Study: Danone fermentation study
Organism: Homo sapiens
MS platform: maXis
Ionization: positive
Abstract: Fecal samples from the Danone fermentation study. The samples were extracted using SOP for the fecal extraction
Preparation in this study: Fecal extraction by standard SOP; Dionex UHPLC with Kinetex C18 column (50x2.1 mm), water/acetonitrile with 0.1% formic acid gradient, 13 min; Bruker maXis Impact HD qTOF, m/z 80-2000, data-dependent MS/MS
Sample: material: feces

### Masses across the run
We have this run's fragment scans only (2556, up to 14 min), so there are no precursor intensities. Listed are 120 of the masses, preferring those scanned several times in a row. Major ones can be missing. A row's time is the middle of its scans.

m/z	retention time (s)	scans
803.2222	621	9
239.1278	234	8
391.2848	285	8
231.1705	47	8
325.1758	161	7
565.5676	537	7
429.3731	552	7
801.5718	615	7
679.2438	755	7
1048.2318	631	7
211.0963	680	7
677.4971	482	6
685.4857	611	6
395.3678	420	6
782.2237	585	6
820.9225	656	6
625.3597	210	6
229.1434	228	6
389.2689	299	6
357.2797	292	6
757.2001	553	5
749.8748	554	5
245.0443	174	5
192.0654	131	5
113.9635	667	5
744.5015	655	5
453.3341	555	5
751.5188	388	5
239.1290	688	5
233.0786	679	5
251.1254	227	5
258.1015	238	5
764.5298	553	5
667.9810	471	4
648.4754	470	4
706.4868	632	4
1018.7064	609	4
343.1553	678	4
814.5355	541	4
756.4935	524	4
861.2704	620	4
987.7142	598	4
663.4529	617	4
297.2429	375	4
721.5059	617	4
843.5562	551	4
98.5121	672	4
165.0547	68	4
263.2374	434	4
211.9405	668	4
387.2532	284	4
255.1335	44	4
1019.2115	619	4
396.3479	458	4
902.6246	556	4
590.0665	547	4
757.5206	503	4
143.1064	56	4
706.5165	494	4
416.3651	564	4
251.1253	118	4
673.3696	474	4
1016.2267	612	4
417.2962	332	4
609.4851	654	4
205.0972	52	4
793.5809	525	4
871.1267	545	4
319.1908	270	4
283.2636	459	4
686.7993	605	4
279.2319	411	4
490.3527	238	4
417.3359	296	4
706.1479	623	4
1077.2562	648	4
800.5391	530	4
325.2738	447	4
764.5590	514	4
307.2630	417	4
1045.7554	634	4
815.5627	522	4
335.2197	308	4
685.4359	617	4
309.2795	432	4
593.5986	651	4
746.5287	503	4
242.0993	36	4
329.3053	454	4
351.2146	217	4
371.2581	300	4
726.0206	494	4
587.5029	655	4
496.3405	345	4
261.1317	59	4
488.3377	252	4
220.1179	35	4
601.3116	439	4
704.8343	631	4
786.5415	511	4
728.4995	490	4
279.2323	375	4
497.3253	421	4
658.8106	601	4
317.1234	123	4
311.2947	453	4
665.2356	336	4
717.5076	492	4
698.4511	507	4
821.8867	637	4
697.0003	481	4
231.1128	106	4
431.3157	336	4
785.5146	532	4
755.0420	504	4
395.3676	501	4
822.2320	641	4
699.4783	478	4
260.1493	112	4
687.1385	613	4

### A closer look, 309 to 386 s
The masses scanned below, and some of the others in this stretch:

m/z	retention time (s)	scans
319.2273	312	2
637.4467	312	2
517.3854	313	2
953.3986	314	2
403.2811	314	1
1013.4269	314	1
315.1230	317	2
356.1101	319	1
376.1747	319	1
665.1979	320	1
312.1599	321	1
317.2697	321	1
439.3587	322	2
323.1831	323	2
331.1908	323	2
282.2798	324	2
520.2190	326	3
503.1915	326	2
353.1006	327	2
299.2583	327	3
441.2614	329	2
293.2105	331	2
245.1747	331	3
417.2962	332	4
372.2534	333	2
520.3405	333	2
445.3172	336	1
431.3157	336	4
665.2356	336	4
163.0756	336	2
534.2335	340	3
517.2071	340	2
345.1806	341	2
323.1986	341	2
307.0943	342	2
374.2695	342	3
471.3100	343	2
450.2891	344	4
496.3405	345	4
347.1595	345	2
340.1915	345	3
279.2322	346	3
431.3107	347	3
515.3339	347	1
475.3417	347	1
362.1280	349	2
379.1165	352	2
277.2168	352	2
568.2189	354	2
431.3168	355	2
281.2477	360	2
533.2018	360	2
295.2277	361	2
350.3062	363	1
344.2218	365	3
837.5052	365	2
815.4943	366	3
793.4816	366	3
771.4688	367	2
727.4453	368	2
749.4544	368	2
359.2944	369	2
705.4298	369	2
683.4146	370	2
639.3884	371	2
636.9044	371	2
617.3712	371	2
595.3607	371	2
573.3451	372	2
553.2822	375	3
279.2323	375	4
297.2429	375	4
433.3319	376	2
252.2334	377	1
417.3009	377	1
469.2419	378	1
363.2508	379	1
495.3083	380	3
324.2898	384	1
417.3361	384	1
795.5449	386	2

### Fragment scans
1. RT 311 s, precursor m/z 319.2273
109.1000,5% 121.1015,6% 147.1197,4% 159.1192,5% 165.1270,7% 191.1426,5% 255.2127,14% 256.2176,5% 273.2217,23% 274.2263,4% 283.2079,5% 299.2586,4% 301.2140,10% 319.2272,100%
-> Ion formula C20H31O3+; adduct and structure open. A better scan would help confirm this.

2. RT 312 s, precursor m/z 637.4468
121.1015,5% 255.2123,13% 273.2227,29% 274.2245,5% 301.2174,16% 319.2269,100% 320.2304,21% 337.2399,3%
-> Ion formula C40H61O6+; adduct and structure open. A better scan would help confirm this. Confidence 0.97.
Peak formulas, by exact mass: 121.1015 C9H13+ | 301.2174 C20H29O2+ | 319.2269 C20H31O3+

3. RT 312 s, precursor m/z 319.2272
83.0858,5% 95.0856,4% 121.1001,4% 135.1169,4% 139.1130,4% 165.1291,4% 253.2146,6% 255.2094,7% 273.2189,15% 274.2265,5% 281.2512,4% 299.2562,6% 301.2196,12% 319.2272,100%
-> Ion formula C20H31O3+; adduct and structure open.

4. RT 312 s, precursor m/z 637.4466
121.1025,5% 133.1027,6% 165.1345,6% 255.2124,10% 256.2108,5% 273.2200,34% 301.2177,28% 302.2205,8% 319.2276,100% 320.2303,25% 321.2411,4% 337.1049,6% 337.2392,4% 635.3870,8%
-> Ion formula C40H61O6+; adduct and structure open. A better scan would help confirm this. Confidence 0.97.
Peak formulas, by exact mass: 273.2200 C19H29O+ | 319.2276 C20H31O3+ | 321.2411 C20H33O3+

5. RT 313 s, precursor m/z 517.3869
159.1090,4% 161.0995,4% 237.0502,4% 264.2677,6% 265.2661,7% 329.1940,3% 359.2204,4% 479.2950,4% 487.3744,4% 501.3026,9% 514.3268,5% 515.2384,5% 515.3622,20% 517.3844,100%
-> Mass differences fit CH2O to 487.3744.

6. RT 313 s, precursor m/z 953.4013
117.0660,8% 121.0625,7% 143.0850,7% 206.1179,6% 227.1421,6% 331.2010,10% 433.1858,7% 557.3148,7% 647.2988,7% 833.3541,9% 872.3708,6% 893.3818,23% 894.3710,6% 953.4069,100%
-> Mass differences fit C2H4O2 to 893.3818. Small ions: 143.0850 C11H11+, 117.0660 C4H9N2O2+.

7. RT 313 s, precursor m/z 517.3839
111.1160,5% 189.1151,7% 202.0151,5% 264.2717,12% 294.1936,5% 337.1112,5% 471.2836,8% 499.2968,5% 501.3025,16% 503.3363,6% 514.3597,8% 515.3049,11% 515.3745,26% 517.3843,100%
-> Small ions: 111.1160 C8H15+.

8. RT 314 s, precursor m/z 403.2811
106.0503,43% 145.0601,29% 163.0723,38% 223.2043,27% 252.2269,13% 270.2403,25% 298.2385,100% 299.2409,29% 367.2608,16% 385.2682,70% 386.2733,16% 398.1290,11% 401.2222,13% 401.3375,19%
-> Mass differences fit 2 H2O to 367.2608. Small ions: 145.0601 C5H9N2O3+, 106.0503 C3H8NO3+. Formula candidates: C20H39N2O6+ 0.41.

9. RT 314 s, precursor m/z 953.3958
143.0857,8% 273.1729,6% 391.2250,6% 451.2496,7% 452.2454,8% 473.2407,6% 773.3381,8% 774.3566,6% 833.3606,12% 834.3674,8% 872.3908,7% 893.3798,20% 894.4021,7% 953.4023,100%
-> Ion formula probably C44H66NaO21+. A better scan would help confirm this. Confidence 0.87.
Peak formulas, by exact mass: 143.0857 C11H11+ | 833.3606 C42H57O17+ | 953.4023 C44H66NaO21+ (precursor)

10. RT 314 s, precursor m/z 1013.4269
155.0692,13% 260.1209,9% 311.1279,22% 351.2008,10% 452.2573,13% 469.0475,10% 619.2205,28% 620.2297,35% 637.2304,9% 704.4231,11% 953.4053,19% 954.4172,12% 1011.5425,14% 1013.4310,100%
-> Mass differences fit C2H4O2 to 953.4053.

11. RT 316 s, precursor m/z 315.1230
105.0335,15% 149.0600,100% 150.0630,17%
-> Tentatively Diethylene glycol dibenzoate, O=C(OCCOCCOC(=O)c1ccccc1)c1ccccc1 (C18H18O5, [M+H]+). Confidence 0.62.
Chance of each structure for C18H18O5 [M+H]+: Diethylene glycol dibenzoate, O=C(OCCOCCOC(=O)c1ccccc1)c1ccccc1, p=62% | none of these, p=38%
Peak formulas, by exact mass: 105.0335 C7H5O+ | 149.0600 C9H9O2+ (loss of C9H10O3)

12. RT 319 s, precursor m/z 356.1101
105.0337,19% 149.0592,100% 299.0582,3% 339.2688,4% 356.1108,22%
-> Formula candidates: C12H23NO9P+ 0.34.

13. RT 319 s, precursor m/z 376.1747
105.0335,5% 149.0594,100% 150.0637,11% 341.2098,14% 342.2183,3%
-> Tentatively Triethylene glycol dibenzoate, O=C(OCCOCCOCCOC(=O)c1ccccc1)c1ccccc1 (C20H22O6, [M+NH4]+). A better scan would help confirm this. Confidence 0.62.
Chance of each structure for C20H22O6 [M+NH4]+: Triethylene glycol dibenzoate, O=C(OCCOCCOCCOC(=O)c1ccccc1)c1ccccc1, p=62% | none of these, p=38%
Peak formulas, by exact mass: 105.0335 C7H5O+ | 149.0594 C9H9O2+

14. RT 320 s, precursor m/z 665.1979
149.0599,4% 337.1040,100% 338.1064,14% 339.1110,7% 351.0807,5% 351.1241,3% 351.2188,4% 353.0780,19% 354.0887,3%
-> Formula candidates: C33H33N2O13+ 0.20.

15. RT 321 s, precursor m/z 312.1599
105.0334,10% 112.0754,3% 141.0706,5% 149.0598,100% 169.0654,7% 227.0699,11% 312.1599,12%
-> Ion formula C19H22NO3+; adduct and structure open. Confidence 1.00. Likely class: Benzodioxoles.
Peak formulas, by exact mass: 105.0334 C7H5O+ | 141.0706 C11H9+ (loss of C8H13NO3) | 149.0598 C9H9O2+ (loss of C10H13NO) | 169.0654 C12H9O+ (loss of C7H13NO2) | 227.0699 C14H11O3+ (loss of C5H11N) | 312.1599 C19H22NO3+ (precursor)

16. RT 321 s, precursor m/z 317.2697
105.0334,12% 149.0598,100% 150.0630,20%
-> C18H37O4+; most likely C18H36O4 as [M+H]+. No structure assigned.

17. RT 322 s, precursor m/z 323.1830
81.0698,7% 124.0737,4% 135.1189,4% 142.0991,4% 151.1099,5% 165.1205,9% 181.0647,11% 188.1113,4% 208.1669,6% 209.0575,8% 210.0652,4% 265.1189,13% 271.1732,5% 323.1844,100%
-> Small ions: 81.0698 C6H9+.

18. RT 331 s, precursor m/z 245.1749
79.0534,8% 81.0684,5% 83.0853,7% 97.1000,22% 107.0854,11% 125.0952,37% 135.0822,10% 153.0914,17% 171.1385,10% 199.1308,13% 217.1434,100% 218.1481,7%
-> [M+H]+ of C13H24O4, probably Diethyl azelate, CCOC(=O)CCCCCCCC(=O)OCC. Confidence 0.79. Likely class: Fatty Acyls.
Chance of each structure for C13H24O4 [M+H]+: Diethyl azelate, CCOC(=O)CCCCCCCC(=O)OCC, p=79% | none of these, p=21%
Peak formulas, by exact mass: 79.0534 C6H7+ | 83.0853 C6H11+ (loss of C7H14O4) | 107.0854 C8H11+ | 125.0952 C8H13O+ (loss of C5H12O3) | 171.1385 C10H19O2+ (*CCCCCCCC(=O)OCC) | 217.1434 C11H21O4+ (loss of C2H4)

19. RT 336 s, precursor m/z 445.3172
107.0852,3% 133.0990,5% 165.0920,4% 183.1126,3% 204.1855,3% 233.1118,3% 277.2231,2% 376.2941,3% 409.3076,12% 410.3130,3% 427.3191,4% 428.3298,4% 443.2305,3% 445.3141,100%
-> Small ions: 107.0852 C8H11+.

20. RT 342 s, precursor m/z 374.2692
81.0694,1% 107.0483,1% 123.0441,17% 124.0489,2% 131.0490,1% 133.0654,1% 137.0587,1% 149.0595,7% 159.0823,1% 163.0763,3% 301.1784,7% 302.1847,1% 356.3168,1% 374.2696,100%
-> Ion formula C23H36NO3+; adduct and structure open. Confidence 1.00. Likely class: Phenols.
Peak formulas, by exact mass: 81.0694 C6H9+ | 107.0483 C7H7O+ | 123.0441 C7H7O2+ | 131.0490 C9H7O+ | 133.0654 C9H9O+ | 137.0587 C8H9O2+ | 149.0595 C9H9O2+ | 301.1784 C19H25O3+ (loss of C4H11N) | 374.2696 C23H36NO3+ (precursor)

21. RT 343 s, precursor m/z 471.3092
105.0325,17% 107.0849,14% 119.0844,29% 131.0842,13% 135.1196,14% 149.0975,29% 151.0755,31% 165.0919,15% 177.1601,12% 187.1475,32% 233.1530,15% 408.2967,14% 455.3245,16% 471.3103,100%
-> Ion formula probably C29H43O5+. A better scan would help confirm this.

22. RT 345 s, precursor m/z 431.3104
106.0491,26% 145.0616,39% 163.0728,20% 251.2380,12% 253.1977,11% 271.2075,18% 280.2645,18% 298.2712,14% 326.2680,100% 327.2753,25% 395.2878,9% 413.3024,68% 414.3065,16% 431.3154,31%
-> C22H43N2O6+; most likely C22H42N2O6 as [M+H]+. No structure assigned. Confidence 0.96. Likely class: Carboxylic acids and derivatives.
Chance of each structure for C22H42N2O6 [M+H]+: N-3-hydroxy-13-methyl-hexadecanoyl glycyl-serine, CC(C)CCCCCCCCCCCC(O)CC(=O)NCC(=O)NC(CO)C(=O)O, p=46% | CCCCCCCCCCCCCCC(O)CC(=O)NCC(=O)NC(CO)C(=O)O (in silico), p=4% | none of these, p=50%
Peak formulas, by exact mass: 106.0491 C3H8NO3+ | 145.0616 C5H9N2O3+ | 280.2645 C18H34NO+ (loss of C4H9NO5) | 326.2680 C19H36NO3+ (loss of C3H7NO3) | 413.3024 C22H41N2O5+ (loss of H2O) | 431.3154 C22H43N2O6+ (precursor)

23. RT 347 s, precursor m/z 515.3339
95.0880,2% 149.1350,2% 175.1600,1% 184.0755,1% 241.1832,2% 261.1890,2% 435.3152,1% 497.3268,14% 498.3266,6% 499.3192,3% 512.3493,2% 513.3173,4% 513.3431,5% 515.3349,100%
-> Ion formula probably C29H48NaO6+.

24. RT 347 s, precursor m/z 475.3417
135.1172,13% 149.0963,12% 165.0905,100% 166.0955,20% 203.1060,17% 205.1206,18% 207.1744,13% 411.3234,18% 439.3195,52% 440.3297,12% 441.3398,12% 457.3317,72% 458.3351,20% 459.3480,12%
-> Ion formula C29H47O5+; adduct and structure open. Confidence 0.98.
Peak formulas, by exact mass: 135.1172 C10H15+ | 149.0963 C10H13O+ | 165.0905 C10H13O2+ | 203.1060 C13H15O2+ | 207.1744 C14H23O+ | 411.3234 C28H43O2+ (loss of CH2O2 + H2O) | 439.3195 C29H43O3+ (loss of 2 H2O) | 440.3297 C29H44O3+• | 457.3317 C29H45O4+ (loss of H2O)

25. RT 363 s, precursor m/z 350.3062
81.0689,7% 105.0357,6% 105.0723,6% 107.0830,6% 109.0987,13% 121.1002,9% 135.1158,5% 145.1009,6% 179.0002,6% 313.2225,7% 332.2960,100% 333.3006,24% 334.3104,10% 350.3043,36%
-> Ion formula C22H40NO2+; adduct and structure open. Confidence 0.98.
Peak formulas, by exact mass: 81.0689 C6H9+ | 121.1002 C9H13+ | 135.1158 C10H15+ | 145.1009 C11H13+ | 332.2960 C22H38NO+ (loss of H2O) | 350.3043 C22H40NO2+ (precursor)

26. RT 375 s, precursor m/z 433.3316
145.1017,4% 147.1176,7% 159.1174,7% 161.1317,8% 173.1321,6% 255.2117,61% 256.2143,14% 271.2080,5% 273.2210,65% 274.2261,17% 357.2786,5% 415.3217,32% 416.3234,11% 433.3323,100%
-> Ion formula C27H45O4+; adduct and structure open. Confidence 1.00.
Peak formulas, by exact mass: 145.1017 C11H13+ | 147.1176 C11H15+ | 159.1174 C12H15+ | 161.1317 C12H17+ | 173.1321 C13H17+ | 255.2117 C19H27+ (loss of C8H18O4) | 273.2210 C19H29O+ (loss of C8H16O3) | 357.2786 C24H37O2+ (loss of C3H8O2) | 415.3217 C27H43O3+ (loss of H2O) | 433.3323 C27H45O4+ (precursor)

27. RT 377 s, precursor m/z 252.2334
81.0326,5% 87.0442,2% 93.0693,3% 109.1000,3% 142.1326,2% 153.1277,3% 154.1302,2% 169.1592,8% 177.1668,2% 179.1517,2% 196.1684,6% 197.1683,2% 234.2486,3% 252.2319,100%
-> Small ions: 169.1592 C11H21O+, 153.1277 C10H17O+, 93.0693 C7H9+.

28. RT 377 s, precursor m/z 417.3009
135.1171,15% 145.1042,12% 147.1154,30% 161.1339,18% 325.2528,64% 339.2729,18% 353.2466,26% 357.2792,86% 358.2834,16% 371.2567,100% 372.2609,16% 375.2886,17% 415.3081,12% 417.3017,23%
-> Ion formula probably C26H41O4+. Confidence 0.83. Likely class: Steroids and steroid derivatives.
Chance of each structure for C26H40O4 [M+H]+: CC(=O)OC1CCC2(C)C(=CCC3C2CCC2(C)C(C(C)CCC(=O)O)CCC32)C1, p=12% | C=CC1C(OC)OC23CCC1C2(C)CCC1C3CCC2CC(OC(C)=O)CCC21C, p=10% | CCOC(=O)CCC(C)C1CCC2C3C(=O)CC4CCCCC4(C)C3CC(=O)C12C, p=6% | none of these, p=72%
Peak formulas, by exact mass: 135.1171 C10H15+ | 325.2528 C23H33O+ (loss of C3H8O3) | 353.2466 C24H33O2+ | 357.2792 C24H37O2+ (loss of C2H4O2) | 371.2567 C24H35O3+ (loss of C2H6O) | 375.2886 C24H39O3+ (loss of C2H2O) | 417.3017 C26H41O4+ (precursor)

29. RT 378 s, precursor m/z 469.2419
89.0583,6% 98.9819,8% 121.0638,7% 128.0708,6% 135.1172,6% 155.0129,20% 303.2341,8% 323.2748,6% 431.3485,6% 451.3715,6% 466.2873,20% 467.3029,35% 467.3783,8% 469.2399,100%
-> Small ions: 135.1172 C10H15+, 128.0708 C6H10NO2+.

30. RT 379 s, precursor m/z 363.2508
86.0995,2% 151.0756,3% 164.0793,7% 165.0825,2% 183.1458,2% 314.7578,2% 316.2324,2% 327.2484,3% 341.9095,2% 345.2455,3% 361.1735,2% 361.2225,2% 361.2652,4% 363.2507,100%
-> Small ions: 151.0756 C9H11O2+.

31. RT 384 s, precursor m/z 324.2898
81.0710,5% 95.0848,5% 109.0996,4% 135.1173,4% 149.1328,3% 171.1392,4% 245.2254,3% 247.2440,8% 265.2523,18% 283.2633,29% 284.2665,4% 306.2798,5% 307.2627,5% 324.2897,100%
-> Ion formula probably C20H38NO2+. Confidence 0.64.
Peak formulas, by exact mass: 95.0848 C7H11+ | 135.1173 C10H15+ (loss of C10H23NO2) | 149.1328 C11H17+ (loss of C9H21NO2) | 245.2254 C18H29+ | 265.2523 C18H33O+ (loss of C2H5NO) | 283.2633 C18H35O2+ (loss of C2H3N) | 306.2798 C20H36NO+ (loss of H2O) | 307.2627 C20H35O2+ (loss of NH3) | 324.2897 C20H38NO2+ (precursor)

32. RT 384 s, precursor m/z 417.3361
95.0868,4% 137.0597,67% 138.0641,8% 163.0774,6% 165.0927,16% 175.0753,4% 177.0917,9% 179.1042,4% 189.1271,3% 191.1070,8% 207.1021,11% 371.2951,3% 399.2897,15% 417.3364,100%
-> Ion formula C27H45O3+; adduct and structure open. Confidence 0.96.
Peak formulas, by exact mass: 137.0597 C8H9O2+ | 175.0753 C11H11O2+ | 177.0917 C11H13O2+ | 189.1271 C13H17O+ | 191.1070 C12H15O2+ | 207.1021 C12H15O3+ | 371.2951 C25H39O2+ (loss of C2H6O) | 417.3364 C27H45O3+ (precursor)

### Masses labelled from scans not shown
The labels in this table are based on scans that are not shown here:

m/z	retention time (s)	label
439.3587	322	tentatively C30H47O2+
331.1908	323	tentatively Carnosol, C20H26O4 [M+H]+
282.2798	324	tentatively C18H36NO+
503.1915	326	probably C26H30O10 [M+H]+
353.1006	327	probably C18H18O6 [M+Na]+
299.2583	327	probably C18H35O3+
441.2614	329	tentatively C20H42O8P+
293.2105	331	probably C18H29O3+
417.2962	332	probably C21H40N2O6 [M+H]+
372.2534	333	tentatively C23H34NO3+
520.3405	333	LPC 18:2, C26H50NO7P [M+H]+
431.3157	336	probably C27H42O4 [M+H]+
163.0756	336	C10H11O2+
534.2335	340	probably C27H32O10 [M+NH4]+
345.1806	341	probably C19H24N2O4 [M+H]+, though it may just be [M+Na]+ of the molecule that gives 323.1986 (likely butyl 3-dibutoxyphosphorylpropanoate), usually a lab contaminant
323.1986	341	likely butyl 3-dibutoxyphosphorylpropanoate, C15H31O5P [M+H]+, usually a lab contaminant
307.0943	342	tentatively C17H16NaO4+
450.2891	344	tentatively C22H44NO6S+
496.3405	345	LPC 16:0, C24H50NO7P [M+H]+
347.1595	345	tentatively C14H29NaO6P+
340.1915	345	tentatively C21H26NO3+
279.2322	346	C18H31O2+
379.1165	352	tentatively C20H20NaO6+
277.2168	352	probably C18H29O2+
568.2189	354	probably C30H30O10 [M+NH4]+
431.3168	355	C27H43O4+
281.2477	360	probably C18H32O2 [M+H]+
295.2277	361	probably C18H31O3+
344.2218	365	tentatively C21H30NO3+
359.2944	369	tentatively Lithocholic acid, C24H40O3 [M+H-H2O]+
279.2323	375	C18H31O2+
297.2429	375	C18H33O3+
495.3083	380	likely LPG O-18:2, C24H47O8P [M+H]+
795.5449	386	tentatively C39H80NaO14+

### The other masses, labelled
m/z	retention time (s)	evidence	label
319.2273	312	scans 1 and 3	probably C20H31O3+
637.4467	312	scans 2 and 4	probably C40H61O6+
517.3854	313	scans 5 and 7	unassigned
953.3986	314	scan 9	tentatively C44H66NaO21+
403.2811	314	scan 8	unassigned
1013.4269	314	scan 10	unassigned
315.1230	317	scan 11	tentatively Diethylene glycol dibenzoate, C18H18O5 [M+H]+, usually a lab contaminant
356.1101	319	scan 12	unassigned
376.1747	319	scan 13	tentatively Triethylene glycol dibenzoate, C20H22O6 [M+NH4]+, usually a lab contaminant
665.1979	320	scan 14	unassigned
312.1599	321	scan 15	C19H22NO3+
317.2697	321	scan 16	probably C18H36O4 [M+H]+
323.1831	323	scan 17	unassigned
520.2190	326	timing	probably [M+NH4]+ of the molecule that gives 503.1915 (C26H30O10)
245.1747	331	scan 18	likely Diethyl azelate, C13H24O4 [M+H]+, usually a lab contaminant
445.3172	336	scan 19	unassigned
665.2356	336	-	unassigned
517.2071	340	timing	probably [M+H]+ of the molecule that gives 534.2335 (C27H32O10)
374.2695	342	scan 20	C23H36NO3+
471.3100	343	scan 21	tentatively C29H43O5+
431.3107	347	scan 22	probably C22H42N2O6 [M+H]+
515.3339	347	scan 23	tentatively C29H48NaO6+
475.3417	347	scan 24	C29H47O5+
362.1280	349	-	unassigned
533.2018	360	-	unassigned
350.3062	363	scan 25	C22H40NO2+
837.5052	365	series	probably a PEG-type polymer or detergent, in a series 44.026 Da apart in neutral mass
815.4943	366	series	probably a PEG-type polymer or detergent, in a series 44.026 Da apart in neutral mass
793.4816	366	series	probably a PEG-type polymer or detergent, in a series 44.026 Da apart in neutral mass
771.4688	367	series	probably a PEG-type polymer or detergent, in a series 44.026 Da apart in neutral mass
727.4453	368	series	probably a PEG-type polymer or detergent, in a series 44.026 Da apart in neutral mass
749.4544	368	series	probably a PEG-type polymer or detergent, in a series 44.026 Da apart in neutral mass
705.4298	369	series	probably a PEG-type polymer or detergent, in a series 44.026 Da apart in neutral mass
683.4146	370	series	probably a PEG-type polymer or detergent, in a series 44.026 Da apart in neutral mass
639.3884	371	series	probably a PEG-type polymer or detergent, in a series 44.026 Da apart in neutral mass
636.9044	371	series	probably a PEG-type polymer or detergent, in a series 44.026 Da apart in neutral mass
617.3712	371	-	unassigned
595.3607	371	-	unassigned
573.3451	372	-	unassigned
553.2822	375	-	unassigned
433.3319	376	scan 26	C27H45O4+
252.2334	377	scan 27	unassigned
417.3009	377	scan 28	tentatively C26H41O4+
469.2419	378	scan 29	unassigned
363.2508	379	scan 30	unassigned
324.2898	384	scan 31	tentatively C20H38NO2+
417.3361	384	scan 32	C27H45O3+

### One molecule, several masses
- At 326 s, 2 masses probably come from one molecule, C26H30O10: 503.1915 [M+H]+ and 520.2190 [M+NH4]+.
- At 340 s, 2 masses probably come from one molecule, C27H32O10: 534.2335 [M+NH4]+ and 517.2071 [M+H]+.